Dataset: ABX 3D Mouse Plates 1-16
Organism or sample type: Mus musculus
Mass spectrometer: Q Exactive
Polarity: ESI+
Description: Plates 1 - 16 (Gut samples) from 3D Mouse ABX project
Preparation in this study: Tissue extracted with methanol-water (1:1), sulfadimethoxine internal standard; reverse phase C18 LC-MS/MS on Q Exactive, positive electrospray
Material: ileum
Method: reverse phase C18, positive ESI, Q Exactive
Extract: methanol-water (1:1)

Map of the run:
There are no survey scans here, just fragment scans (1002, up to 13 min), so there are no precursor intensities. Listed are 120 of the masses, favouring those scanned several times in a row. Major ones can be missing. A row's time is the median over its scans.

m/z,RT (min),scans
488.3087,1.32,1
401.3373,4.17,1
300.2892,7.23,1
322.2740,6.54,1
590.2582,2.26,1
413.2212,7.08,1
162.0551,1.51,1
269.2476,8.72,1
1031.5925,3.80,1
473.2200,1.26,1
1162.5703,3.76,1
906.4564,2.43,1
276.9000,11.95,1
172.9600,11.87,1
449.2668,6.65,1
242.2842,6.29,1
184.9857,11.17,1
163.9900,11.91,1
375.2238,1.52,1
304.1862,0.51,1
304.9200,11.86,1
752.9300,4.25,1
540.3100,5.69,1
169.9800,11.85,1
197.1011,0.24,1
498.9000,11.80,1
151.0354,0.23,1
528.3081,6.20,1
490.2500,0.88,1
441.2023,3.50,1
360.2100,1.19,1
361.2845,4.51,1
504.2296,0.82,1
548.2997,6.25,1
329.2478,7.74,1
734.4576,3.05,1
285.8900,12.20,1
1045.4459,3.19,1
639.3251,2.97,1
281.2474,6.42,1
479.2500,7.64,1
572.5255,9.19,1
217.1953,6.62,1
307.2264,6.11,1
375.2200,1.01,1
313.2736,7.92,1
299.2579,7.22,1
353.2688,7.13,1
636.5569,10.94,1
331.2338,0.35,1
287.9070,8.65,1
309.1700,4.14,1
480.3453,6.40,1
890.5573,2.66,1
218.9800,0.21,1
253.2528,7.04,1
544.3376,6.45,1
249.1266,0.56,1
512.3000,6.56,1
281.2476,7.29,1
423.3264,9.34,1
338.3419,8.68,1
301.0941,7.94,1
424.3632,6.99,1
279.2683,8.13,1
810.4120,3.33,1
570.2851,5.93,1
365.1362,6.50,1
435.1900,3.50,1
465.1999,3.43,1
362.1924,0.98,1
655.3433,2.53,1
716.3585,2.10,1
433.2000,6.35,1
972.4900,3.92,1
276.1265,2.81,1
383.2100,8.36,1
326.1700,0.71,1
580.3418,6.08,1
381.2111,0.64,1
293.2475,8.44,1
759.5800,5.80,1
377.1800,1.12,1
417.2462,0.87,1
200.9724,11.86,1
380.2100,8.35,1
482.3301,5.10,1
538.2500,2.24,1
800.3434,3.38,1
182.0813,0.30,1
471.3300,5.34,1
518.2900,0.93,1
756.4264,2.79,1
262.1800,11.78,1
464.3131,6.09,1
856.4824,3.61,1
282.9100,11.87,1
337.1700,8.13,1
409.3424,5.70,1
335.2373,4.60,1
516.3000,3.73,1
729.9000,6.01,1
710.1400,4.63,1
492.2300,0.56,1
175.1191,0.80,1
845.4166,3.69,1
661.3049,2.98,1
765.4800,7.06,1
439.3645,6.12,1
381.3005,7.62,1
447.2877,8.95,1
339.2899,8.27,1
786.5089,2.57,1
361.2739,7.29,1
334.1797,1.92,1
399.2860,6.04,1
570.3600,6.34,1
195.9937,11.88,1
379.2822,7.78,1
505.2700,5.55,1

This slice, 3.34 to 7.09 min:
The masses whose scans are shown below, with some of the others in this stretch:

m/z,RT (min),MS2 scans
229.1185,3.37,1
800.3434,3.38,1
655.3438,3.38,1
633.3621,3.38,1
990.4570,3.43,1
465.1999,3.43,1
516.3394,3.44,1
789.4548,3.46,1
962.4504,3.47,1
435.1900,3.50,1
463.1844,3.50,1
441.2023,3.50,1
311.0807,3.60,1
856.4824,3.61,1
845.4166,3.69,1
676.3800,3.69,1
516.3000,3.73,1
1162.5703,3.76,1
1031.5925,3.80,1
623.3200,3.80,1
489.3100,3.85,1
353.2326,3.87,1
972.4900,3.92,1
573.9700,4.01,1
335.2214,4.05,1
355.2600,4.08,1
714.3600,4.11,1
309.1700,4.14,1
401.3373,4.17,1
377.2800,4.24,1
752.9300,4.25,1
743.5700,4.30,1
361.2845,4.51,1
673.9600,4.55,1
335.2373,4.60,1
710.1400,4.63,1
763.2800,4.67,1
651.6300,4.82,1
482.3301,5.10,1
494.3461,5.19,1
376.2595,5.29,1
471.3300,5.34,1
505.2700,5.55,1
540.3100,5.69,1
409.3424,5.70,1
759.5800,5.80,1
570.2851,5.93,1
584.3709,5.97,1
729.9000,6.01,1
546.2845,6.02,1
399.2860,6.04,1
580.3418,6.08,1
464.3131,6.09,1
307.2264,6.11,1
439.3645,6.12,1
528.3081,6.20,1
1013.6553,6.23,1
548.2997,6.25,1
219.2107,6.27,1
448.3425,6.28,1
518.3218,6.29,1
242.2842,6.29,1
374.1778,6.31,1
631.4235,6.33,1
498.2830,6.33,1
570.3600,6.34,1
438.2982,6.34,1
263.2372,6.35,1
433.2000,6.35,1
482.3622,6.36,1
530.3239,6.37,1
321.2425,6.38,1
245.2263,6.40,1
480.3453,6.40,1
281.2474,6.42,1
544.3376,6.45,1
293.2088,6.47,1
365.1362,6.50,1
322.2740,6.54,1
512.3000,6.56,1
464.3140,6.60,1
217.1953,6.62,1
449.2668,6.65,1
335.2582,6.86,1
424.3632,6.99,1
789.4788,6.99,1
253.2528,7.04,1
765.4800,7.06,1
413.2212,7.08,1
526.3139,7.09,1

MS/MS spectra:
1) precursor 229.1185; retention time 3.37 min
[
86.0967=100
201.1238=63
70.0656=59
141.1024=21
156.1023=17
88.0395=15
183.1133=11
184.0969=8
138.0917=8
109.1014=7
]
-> Ion formula C10H17N2O4+; adduct and structure open. Likely class: Carboxylic acids and derivatives.
Peak formulas, by exact mass:
- 201.1238 = C9H17N2O3+ loss of CO
- 184.0969 = C9H14NO3+ loss of CH3NO
- 183.1133 = C9H15N2O2+ loss of CH2O2
- 156.1023 = C8H14NO2+ loss of C2H3NO2
- 141.1024 = C7H13N2O+ loss of C3H4O3
- 138.0917 = C8H12NO+ loss of C2H5NO3
- 109.1014 = C8H13+
- 88.0395 = C3H6NO2+
- 86.0967 = C5H12N+
- 70.0656 = C4H8N+

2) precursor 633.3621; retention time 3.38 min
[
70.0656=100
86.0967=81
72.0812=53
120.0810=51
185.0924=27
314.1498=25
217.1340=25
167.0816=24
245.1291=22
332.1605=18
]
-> C31H49N6O8+; most likely C31H48N6O8 as [M+H]+. No structure assigned. Likely class: Polypeptides.
Peak formulas, by exact mass:
- 332.1605 = C17H22N3O4+
- 314.1498 = C17H20N3O3+
- 245.1291 = C14H17N2O2+
- 217.1340 = C13H17N2O+
- 185.0924 = C8H13N2O3+
- 167.0816 = C8H11N2O2+
- 120.0810 = C8H10N+
- 86.0967 = C5H12N+
- 72.0812 = C4H10N+
- 70.0656 = C4H8N+
Possible structures for C31H48N6O8 [M+H]+ (probability):
- 0.10 CC(C)CC(NC(=O)C(CO)NC(=O)C1CCCN1C(=O)C(N)Cc1ccccc1)C(=O)NC(C(=O)NC(C)C(=O)O)C(C)C (in silico)
- 0.90 none of these

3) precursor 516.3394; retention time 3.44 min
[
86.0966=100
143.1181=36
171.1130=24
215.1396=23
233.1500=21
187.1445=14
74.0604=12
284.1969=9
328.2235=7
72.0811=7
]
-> C24H46N5O7+; most likely C24H45N5O7 as [M+H]+. No structure assigned. Likely class: Carboxylic acids and derivatives.
Peak formulas, by exact mass:
- 328.2235 = C16H30N3O4+
- 284.1969 = C14H26N3O3+
- 233.1500 = C10H21N2O4+
- 215.1396 = C10H19N2O3+
- 187.1445 = C9H19N2O2+
- 171.1130 = C8H15N2O2+
- 143.1181 = C7H15N2O+
- 86.0966 = C5H12N+
- 74.0604 = C3H8NO+
- 72.0811 = C4H10N+

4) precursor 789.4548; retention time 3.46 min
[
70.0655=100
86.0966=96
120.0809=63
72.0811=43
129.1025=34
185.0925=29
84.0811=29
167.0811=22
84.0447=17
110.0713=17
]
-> C38H61N8O10+; most likely C38H60N8O10 as [M+H]+. No structure assigned. Likely class: Polypeptides.
Peak formulas, by exact mass:
- 185.0925 = C8H13N2O3+
- 167.0811 = C8H11N2O2+
- 129.1025 = C6H13N2O+
- 120.0809 = C8H10N+
- 110.0713 = C5H8N3+
- 86.0966 = C5H12N+
- 84.0811 = C5H10N+
- 84.0447 = C4H6NO+
- 72.0811 = C4H10N+
- 70.0655 = C4H8N+

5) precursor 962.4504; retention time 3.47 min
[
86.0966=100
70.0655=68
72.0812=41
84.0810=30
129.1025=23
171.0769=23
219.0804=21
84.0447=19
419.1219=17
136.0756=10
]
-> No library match. No confident formula. Small ions: 171.0769 C7H11N2O3+, 136.0756 C8H10NO+, 129.1025 C6H13N2O+, 86.0966 C5H12N+, 84.0810 C5H10N+, 84.0447 C4H6NO+, 72.0812 C4H10N+, 70.0655 C4H8N+. Possible markers: 86.0966 (leucine or isoleucine immonium), 84.0810 (lysine or pipecolate immonium), 84.0447 (glutamate or glutamine fragment).

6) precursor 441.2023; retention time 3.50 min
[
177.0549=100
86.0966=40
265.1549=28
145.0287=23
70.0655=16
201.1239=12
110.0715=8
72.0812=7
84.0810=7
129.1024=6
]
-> [M+H]+ of C24H28N2O6: Diferuloyl putrescine, COc1cc(C=CC(=O)NCCCCNC(=O)C=Cc2ccc(O)c(OC)c2)ccc1O. Likely class: Cinnamic acids and derivatives.
Peak formulas, by exact mass:
- 265.1549 = C14H21N2O3+ from *NCCCCNC(=O)C=Cc1ccc(O)c(OC)c1
- 201.1239 = C9H17N2O3+
- 177.0549 = C10H9O3+ feruloyl acylium
- 145.0287 = C9H5O2+
- 129.1024 = C6H13N2O+
- 86.0966 = C5H12N+
- 84.0810 = C5H10N+
- 72.0812 = C4H10N+
- 70.0655 = C4H8N+
Possible structures for C24H28N2O6 [M+H]+ (probability):
- 0.92 Diferuloyl putrescine, COc1cc(C=CC(=O)NCCCCNC(=O)C=Cc2ccc(O)c(OC)c2)ccc1O
- 0.08 none of these

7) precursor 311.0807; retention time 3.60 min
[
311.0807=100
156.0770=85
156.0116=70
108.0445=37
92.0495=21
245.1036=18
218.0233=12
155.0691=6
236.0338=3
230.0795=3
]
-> Level 2: Sulfadimethoxine | C12H14N4O4S | [M+H]+ | COc1cc(NS(=O)(=O)c2ccc(N)cc2)nc(OC)n1 Could also be Sulfadoxine (COc1ncnc(NS(=O)(=O)c2ccc(N)cc2)c1OC). Class: Benzene and substituted derivatives.
Peak formulas, by exact mass:
- 311.0807 = C12H15N4O4S+ (precursor)
- 245.1036 = C12H13N4O2+ loss of H2O2S
- 218.0233 = C6H8N3O4S+ loss of C6H7N
- 156.0770 = C6H10N3O2+
- 156.0116 = C6H6NO2S+
- 108.0445 = C6H6NO+
- 92.0495 = C6H6N+

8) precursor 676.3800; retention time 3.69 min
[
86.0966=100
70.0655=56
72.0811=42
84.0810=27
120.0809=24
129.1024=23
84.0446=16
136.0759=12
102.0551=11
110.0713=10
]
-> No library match. Ranked ion formulas (unconfirmed): C35H54N3O10+ 0.13. Small ions: 136.0759 C8H10NO+, 129.1024 C6H13N2O+, 120.0809 C8H10N+, 110.0713 C5H8N3+, 102.0551 C4H8NO2+, 86.0966 C5H12N+, 84.0810 C5H10N+, 84.0446 C4H6NO+, 72.0811 C4H10N+, 70.0655 C4H8N+. Possible markers: 120.0809 (phenylalanine immonium), 86.0966 (leucine or isoleucine immonium), 84.0810 (lysine or pipecolate immonium).

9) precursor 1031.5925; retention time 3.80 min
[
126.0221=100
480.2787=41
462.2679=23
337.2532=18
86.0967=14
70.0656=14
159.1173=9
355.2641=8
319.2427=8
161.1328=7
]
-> Ion formula C52H91N2O14S2+; adduct and structure open. Likely class: Steroids and steroid derivatives.
Peak formulas, by exact mass:
- 480.2787 = C26H42NO5S+
- 462.2679 = C26H40NO4S+
- 355.2641 = C24H35O2+
- 161.1328 = C12H17+
- 159.1173 = C12H15+
- 126.0221 = C2H8NO3S+
- 86.0967 = C5H12N+
- 70.0656 = C4H8N+

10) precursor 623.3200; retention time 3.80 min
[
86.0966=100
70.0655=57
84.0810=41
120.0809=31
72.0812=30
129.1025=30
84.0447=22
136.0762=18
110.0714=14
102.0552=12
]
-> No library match. No confident formula. Small ions: 136.0762 C8H10NO+, 129.1025 C6H13N2O+, 120.0809 C8H10N+, 110.0714 C5H8N3+, 102.0552 C4H8NO2+, 86.0966 C5H12N+, 84.0810 C5H10N+, 84.0447 C4H6NO+, 72.0812 C4H10N+, 70.0655 C4H8N+. Possible markers: 136.0762 (tyrosine immonium), 120.0809 (phenylalanine immonium), 86.0966 (leucine or isoleucine immonium).

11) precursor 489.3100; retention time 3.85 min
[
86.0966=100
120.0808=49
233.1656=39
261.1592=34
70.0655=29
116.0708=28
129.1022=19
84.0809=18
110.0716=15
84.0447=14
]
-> C26H41N4O5+; most likely C26H40N4O5 as [M+H]+. No structure assigned. Likely class: Polypeptides.
Peak formulas, by exact mass:
- 261.1592 = C15H21N2O2+
- 233.1656 = C14H21N2O+
- 129.1022 = C6H13N2O+
- 120.0808 = C8H10N+
- 116.0708 = C5H10NO2+
- 110.0716 = C5H8N3+
- 86.0966 = C5H12N+
- 84.0809 = C5H10N+
- 84.0447 = C4H6NO+
- 70.0655 = C4H8N+
Possible structures for C26H40N4O5 [M+H]+ (probability):
- 0.09 CCC(C)C(N)C(=O)NC(Cc1ccccc1)C(=O)NC(C(=O)N1CCCC1C(=O)O)C(C)CC (in silico)
- 0.03 CCC(C)C(N)C(=O)NC(Cc1ccccc1)C(=O)NC(CC(C)C)C(=O)N1CCCC1C(=O)O (in silico)
- 0.03 CCC(C)C(NC(=O)C(Cc1ccccc1)NC(=O)C(N)CC(C)C)C(=O)N1CCCC1C(=O)O (in silico)
- 0.85 none of these

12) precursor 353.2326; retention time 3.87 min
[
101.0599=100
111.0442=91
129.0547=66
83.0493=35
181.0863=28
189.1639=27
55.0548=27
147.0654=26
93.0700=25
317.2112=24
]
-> Ion formula C20H33O5+; adduct and structure open.
Peak formulas, by exact mass:
- 317.2112 = C20H29O3+ loss of 2 H2O
- 189.1639 = C14H21+
- 181.0863 = C10H13O3+
- 147.0654 = C6H11O4+
- 129.0547 = C6H9O3+
- 111.0442 = C6H7O2+
- 101.0599 = C5H9O2+
- 93.0700 = C7H9+
- 83.0493 = C5H7O+
- 55.0548 = C4H7+

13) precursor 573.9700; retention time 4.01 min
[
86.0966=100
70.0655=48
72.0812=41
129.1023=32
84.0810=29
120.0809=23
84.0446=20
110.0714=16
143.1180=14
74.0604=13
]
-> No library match. No confident formula. Small ions: 143.1180 C7H15N2O+, 129.1023 C6H13N2O+, 120.0809 C8H10N+, 110.0714 C5H8N3+, 86.0966 C5H12N+, 84.0810 C5H10N+, 84.0446 C4H6NO+, 74.0604 C3H8NO+, 72.0812 C4H10N+, 70.0655 C4H8N+. Possible markers: 120.0809 (phenylalanine immonium), 110.0714 (histidine immonium), 86.0966 (leucine or isoleucine immonium).

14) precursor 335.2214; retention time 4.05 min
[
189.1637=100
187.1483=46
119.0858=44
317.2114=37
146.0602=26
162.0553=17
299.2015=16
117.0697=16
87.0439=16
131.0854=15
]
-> Tentative composition C20H31O4+.
Peak formulas, by exact mass:
- 317.2114 = C20H29O3+ loss of H2O
- 299.2015 = C20H27O2+ loss of 2 H2O
- 189.1637 = C14H21+
- 187.1483 = C14H19+
- 131.0854 = C10H11+
- 119.0858 = C9H11+
- 117.0697 = C9H9+
- 87.0439 = C4H7O2+

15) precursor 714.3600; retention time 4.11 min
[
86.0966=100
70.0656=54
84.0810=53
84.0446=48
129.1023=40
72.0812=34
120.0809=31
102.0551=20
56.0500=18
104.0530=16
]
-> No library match. Ranked ion formulas (unconfirmed): C37H52N3O11+ 0.16. Small ions: 129.1023 C6H13N2O+, 120.0809 C8H10N+, 102.0551 C4H8NO2+, 86.0966 C5H12N+, 84.0810 C5H10N+, 84.0446 C4H6NO+, 72.0812 C4H10N+, 70.0656 C4H8N+, 56.0500 C3H6N+. Possible markers: 120.0809 (phenylalanine immonium), 86.0966 (leucine or isoleucine immonium), 84.0810 (lysine or pipecolate immonium).

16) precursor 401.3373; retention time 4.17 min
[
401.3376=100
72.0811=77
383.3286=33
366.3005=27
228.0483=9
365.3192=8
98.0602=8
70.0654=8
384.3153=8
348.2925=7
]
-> C22H45N2O4+; most likely C22H44N2O4 as [M+H]+. No structure assigned.
Peak formulas, by exact mass:
- 401.3376 = C22H45N2O4+ (precursor)
- 383.3286 = C22H43N2O3+ loss of H2O
- 366.3005 = C22H40NO3+ loss of H2O + NH3
- 98.0602 = C5H8NO+
- 72.0811 = C4H10N+
- 70.0654 = C4H8N+

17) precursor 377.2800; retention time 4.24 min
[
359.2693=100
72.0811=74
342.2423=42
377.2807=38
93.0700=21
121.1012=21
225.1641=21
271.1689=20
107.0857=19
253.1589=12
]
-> C22H37N2O3+; most likely C22H36N2O3 as [M+H]+. No structure assigned.
Peak formulas, by exact mass:
- 377.2807 = C22H37N2O3+ (precursor)
- 359.2693 = C22H35N2O2+ loss of H2O
- 342.2423 = C22H32NO2+ loss of H2O + NH3
- 121.1012 = C9H13+
- 107.0857 = C8H11+
- 93.0700 = C7H9+
- 72.0811 = C4H10N+

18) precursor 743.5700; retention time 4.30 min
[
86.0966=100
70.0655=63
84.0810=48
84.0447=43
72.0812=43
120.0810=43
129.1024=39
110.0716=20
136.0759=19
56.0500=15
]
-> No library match. No confident formula. Small ions: 136.0759 C8H10NO+, 129.1024 C6H13N2O+, 120.0810 C8H10N+, 110.0716 C5H8N3+, 86.0966 C5H12N+, 84.0810 C5H10N+, 84.0447 C4H6NO+, 72.0812 C4H10N+, 70.0655 C4H8N+, 56.0500 C3H6N+. Possible markers: 136.0759 (tyrosine immonium), 120.0810 (phenylalanine immonium), 110.0716 (histidine immonium).

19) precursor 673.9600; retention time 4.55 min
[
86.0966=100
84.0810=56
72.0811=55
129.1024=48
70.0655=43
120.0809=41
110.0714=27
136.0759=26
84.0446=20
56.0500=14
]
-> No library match. No confident formula. Small ions: 136.0759 C8H10NO+, 129.1024 C6H13N2O+, 120.0809 C8H10N+, 110.0714 C5H8N3+, 86.0966 C5H12N+, 84.0810 C5H10N+, 84.0446 C4H6NO+, 72.0811 C4H10N+, 70.0655 C4H8N+, 56.0500 C3H6N+. Possible markers: 136.0759 (tyrosine immonium), 120.0809 (phenylalanine immonium), 110.0714 (histidine immonium).

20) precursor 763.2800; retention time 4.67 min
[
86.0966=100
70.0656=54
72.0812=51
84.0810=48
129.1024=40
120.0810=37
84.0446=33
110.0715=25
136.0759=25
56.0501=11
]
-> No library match. No confident formula. Small ions: 136.0759 C8H10NO+, 129.1024 C6H13N2O+, 120.0810 C8H10N+, 110.0715 C5H8N3+, 86.0966 C5H12N+, 84.0810 C5H10N+, 84.0446 C4H6NO+, 72.0812 C4H10N+, 70.0656 C4H8N+, 56.0501 C3H6N+. Possible markers: 136.0759 (tyrosine immonium), 120.0810 (phenylalanine immonium), 110.0715 (histidine immonium).

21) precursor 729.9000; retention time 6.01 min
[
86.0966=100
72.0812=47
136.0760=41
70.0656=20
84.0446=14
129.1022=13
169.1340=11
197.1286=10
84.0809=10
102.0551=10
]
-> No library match. No confident formula. Small ions: 169.1340 C9H17N2O+, 136.0760 C8H10NO+, 129.1022 C6H13N2O+, 102.0551 C4H8NO2+, 86.0966 C5H12N+, 84.0809 C5H10N+, 84.0446 C4H6NO+, 72.0812 C4H10N+, 70.0656 C4H8N+. Possible markers: 136.0760 (tyrosine immonium), 86.0966 (leucine or isoleucine immonium), 70.0656 (proline immonium).

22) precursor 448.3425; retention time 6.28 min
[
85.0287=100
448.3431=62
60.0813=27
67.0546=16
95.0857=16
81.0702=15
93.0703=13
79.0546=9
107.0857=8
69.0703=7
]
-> Lipid CAR 20:4 (C27H45NO4, [M+H]+), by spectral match. Class: acylcarnitine.
Peak formulas, by exact mass:
- 448.3431 = C27H46NO4+ (precursor)
- 107.0857 = C8H11+
- 95.0857 = C7H11+
- 93.0703 = C7H9+
- 85.0287 = C4H5O2+
- 81.0702 = C6H9+
- 79.0546 = C6H7+
- 69.0703 = C5H9+
- 67.0546 = C5H7+
- 60.0813 = C3H10N+

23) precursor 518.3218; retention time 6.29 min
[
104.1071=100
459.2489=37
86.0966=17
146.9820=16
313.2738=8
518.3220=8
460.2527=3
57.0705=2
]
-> Lipid LPC 16:0 (C24H50NO7P, [M+Na]+), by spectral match. Compound class: lysophosphatidylcholine.
Peak formulas, by exact mass:
- 518.3220 = C24H50NNaO7P+ (precursor)
- 459.2489 = C21H41NaO7P+ loss of C3H9N
- 313.2738 = C19H37O3+
- 146.9820 = C2H5NaO4P+
- 104.1071 = C5H14NO+
- 86.0966 = C5H12N+
- 57.0705 = C4H9+

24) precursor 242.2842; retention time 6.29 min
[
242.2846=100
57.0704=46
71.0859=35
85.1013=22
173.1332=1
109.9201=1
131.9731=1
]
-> Ion formula C16H36N+; adduct and structure open. Likely class: Organonitrogen compounds.
Peak formulas, by exact mass:
- 242.2846 = C16H36N+ (precursor)
- 85.1013 = C6H13+
- 71.0859 = C5H11+
- 57.0704 = C4H9+

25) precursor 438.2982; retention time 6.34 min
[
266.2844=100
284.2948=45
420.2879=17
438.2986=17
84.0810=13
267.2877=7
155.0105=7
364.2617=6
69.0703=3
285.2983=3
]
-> C21H44NO6P, seen as [M+H]+: LPE O-16:1. Belongs to ether lysophosphatidylethanolamine.
Peak formulas, by exact mass:
- 438.2986 = C21H45NO6P+ (precursor)
- 420.2879 = C21H43NO5P+ loss of H2O
- 364.2617 = C18H39NO4P+ loss of C3H6O2
- 284.2948 = C18H38NO+
- 266.2844 = C18H36N+
- 155.0105 = C3H8O5P+
- 84.0810 = C5H10N+

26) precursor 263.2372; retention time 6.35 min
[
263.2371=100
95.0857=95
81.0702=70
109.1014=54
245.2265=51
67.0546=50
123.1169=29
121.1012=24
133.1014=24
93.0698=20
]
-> Ion formula C18H31O+; adduct and structure open. Likely class: Fatty Acyls.
Peak formulas, by exact mass:
- 263.2371 = C18H31O+ (precursor)
- 245.2265 = C18H29+ loss of H2O
- 133.1014 = C10H13+
- 123.1169 = C9H15+
- 121.1012 = C9H13+
- 109.1014 = C8H13+
- 95.0857 = C7H11+
- 93.0698 = C7H9+
- 81.0702 = C6H9+
- 67.0546 = C5H7+

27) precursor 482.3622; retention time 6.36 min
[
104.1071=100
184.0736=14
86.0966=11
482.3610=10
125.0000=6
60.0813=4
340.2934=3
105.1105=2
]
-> [M+H]+ of LPC O-16:0, C24H52NO6P; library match, given at the level the spectrum supports. Belongs to ether lysophosphatidylcholine.
Peak formulas, by exact mass:
- 482.3610 = C24H53NO6P+ (precursor)
- 184.0736 = C5H15NO4P+
- 125.0000 = C2H6O4P+
- 104.1071 = C5H14NO+
- 86.0966 = C5H12N+
- 60.0813 = C3H10N+

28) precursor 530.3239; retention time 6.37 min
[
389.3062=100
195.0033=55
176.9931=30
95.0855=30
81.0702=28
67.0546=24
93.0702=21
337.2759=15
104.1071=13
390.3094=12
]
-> Lipid: LPE 22:4 (C27H48NO7P, [M+H]+). Double-bond position and branching are not determined.
Peak formulas, by exact mass:
- 389.3062 = C25H41O3+
- 95.0855 = C7H11+
- 93.0702 = C7H9+
- 81.0702 = C6H9+
- 67.0546 = C5H7+

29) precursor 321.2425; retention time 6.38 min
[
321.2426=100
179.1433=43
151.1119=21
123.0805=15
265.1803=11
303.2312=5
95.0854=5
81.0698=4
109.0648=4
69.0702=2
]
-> Ion formula C20H33O3+; adduct and structure open.
Peak formulas, by exact mass:
- 321.2426 = C20H33O3+ (precursor)
- 303.2312 = C20H31O2+ loss of H2O
- 265.1803 = C16H25O3+ loss of C4H8
- 179.1433 = C12H19O+
- 151.1119 = C10H15O+
- 123.0805 = C8H11O+
- 109.0648 = C7H9O+
- 95.0854 = C7H11+
- 81.0698 = C6H9+
- 69.0702 = C5H9+

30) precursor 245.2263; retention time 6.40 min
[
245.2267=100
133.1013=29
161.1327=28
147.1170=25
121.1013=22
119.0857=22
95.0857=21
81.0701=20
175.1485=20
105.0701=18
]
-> Ion formula C18H29+; adduct and structure open.
Peak formulas, by exact mass:
- 245.2267 = C18H29+ (precursor)
- 175.1485 = C13H19+ loss of C5H10
- 161.1327 = C12H17+ loss of C6H12
- 147.1170 = C11H15+ loss of C7H14
- 133.1013 = C10H13+
- 121.1013 = C9H13+
- 119.0857 = C9H11+
- 105.0701 = C8H9+
- 95.0857 = C7H11+
- 81.0701 = C6H9+

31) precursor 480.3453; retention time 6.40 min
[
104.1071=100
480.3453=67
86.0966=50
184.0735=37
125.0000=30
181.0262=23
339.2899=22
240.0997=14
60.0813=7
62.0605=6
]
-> C24H51NO6P+; most likely C24H50NO6P as [M+H]+. No structure assigned. Likely class: Glycerophospholipids.
Peak formulas, by exact mass:
- 480.3453 = C24H51NO6P+ (precursor)
- 339.2899 = C21H39O3+
- 240.0997 = C8H19NO5P+
- 184.0735 = C5H15NO4P+
- 181.0262 = C5H10O5P+
- 125.0000 = C2H6O4P+
- 104.1071 = C5H14NO+
- 86.0966 = C5H12N+
- 62.0605 = C2H8NO+
- 60.0813 = C3H10N+

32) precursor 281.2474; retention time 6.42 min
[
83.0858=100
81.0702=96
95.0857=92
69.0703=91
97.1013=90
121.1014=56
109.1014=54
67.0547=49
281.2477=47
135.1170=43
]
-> Ion formula C18H33O2+; adduct and structure open. Likely class: Fatty Acyls.
Peak formulas, by exact mass:
- 281.2477 = C18H33O2+ (precursor)
- 135.1170 = C10H15+
- 121.1014 = C9H13+
- 109.1014 = C8H13+
- 97.1013 = C7H13+
- 95.0857 = C7H11+
- 83.0858 = C6H11+
- 81.0702 = C6H9+
- 69.0703 = C5H9+
- 67.0547 = C5H7+

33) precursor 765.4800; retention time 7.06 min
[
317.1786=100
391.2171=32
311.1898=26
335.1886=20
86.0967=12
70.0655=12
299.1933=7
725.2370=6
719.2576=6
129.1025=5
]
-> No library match. No confident formula. Small ions: 129.1025 C6H13N2O+, 86.0967 C5H12N+, 70.0655 C4H8N+.

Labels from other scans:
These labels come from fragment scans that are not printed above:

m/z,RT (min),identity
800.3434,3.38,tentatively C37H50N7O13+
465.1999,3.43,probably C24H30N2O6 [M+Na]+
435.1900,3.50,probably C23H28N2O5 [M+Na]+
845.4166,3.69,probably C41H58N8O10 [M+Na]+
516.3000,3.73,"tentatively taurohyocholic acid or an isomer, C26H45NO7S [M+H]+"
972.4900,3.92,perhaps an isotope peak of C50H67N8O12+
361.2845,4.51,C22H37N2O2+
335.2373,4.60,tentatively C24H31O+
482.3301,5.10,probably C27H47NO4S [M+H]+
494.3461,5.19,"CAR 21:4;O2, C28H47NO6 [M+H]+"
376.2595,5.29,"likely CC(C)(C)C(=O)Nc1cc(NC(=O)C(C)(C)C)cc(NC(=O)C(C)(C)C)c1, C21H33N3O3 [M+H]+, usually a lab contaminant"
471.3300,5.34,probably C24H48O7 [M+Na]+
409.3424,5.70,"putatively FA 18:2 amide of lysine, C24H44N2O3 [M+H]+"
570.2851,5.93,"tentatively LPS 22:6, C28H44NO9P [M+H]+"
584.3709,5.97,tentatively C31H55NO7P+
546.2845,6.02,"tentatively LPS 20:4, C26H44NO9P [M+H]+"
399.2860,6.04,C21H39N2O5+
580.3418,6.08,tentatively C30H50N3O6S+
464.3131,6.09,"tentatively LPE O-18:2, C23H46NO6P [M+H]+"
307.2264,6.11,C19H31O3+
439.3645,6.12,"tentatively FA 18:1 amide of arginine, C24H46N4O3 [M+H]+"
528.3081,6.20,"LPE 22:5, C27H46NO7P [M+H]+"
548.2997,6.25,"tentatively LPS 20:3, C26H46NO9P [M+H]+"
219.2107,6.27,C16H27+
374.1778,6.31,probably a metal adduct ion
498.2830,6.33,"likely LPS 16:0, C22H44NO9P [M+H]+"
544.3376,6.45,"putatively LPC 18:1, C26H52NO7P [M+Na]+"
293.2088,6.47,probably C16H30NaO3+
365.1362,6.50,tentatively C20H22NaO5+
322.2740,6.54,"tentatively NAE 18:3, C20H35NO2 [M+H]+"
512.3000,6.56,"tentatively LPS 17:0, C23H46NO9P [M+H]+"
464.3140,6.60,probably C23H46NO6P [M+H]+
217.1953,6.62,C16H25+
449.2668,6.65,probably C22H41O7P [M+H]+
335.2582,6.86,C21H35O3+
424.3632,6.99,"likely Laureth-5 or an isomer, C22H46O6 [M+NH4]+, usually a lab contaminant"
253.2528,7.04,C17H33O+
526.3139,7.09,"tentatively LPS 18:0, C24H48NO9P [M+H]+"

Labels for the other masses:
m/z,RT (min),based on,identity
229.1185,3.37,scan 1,C10H17N2O4+
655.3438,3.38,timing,probably [M+Na]+ of the molecule that gives 633.3621 (C31H48N6O8)
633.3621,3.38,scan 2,probably C31H48N6O8 [M+H]+
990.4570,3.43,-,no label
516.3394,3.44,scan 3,probably C24H45N5O7 [M+H]+
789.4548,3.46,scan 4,probably C38H60N8O10 [M+H]+
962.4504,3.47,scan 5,no label
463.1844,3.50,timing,probably [M+Na]+ of the molecule that gives 441.2023 (Diferuloyl putrescine)
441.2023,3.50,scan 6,"Diferuloyl putrescine, C24H28N2O6 [M+H]+"
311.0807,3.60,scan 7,"putatively Sulfadimethoxine or an isomer, C12H14N4O4S [M+H]+, often an added standard"
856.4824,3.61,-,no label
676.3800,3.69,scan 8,no label
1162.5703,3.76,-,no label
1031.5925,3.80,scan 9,C52H91N2O14S2+
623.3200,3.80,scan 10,no label
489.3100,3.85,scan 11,probably C26H40N4O5 [M+H]+
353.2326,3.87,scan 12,C20H33O5+
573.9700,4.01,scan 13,no label
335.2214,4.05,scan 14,tentatively C20H31O4+
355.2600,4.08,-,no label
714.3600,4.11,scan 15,no label
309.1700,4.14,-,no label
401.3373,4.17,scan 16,probably C22H44N2O4 [M+H]+
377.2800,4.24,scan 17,probably C22H36N2O3 [M+H]+
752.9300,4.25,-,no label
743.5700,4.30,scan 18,no label
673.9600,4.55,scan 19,no label
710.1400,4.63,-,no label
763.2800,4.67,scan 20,no label
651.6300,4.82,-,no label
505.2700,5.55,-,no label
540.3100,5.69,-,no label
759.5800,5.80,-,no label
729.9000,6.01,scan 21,no label
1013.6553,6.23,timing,probably [2M+Na]+ of the molecule that gives 518.3218 (putatively LPC 16:0)
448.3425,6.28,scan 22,"putatively CAR 20:4, C27H45NO4 [M+H]+"
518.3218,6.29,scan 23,"putatively LPC 16:0, C24H50NO7P [M+Na]+"
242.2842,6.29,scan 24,C16H36N+
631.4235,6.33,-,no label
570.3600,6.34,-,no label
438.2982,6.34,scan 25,"putatively LPE O-16:1, C21H44NO6P [M+H]+"
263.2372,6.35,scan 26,C18H31O+
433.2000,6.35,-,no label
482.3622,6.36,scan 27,"putatively LPC O-16:0, C24H52NO6P [M+H]+"
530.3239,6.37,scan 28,"LPE 22:4, C27H48NO7P [M+H]+"
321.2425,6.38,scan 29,C20H33O3+
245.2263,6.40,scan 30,C18H29+
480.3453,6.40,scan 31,probably C24H50NO6P [M+H]+
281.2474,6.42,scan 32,C18H33O2+
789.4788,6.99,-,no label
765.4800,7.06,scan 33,no label
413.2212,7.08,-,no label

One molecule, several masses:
- At 3.38 min, 2 masses probably come from one molecule, C31H48N6O8: 633.3621 [M+H]+ and 655.3438 [M+Na]+.
- At 3.50 min, 2 masses probably come from one molecule, Diferuloyl putrescine (C24H28N2O6): 441.2023 [M+H]+ and 463.1844 [M+Na]+.
- At 6.29 min, 2 masses probably come from one molecule, putatively LPC 16:0 (C24H50NO7P): 518.3218 [M+Na]+ and 1013.6553 [2M+Na]+.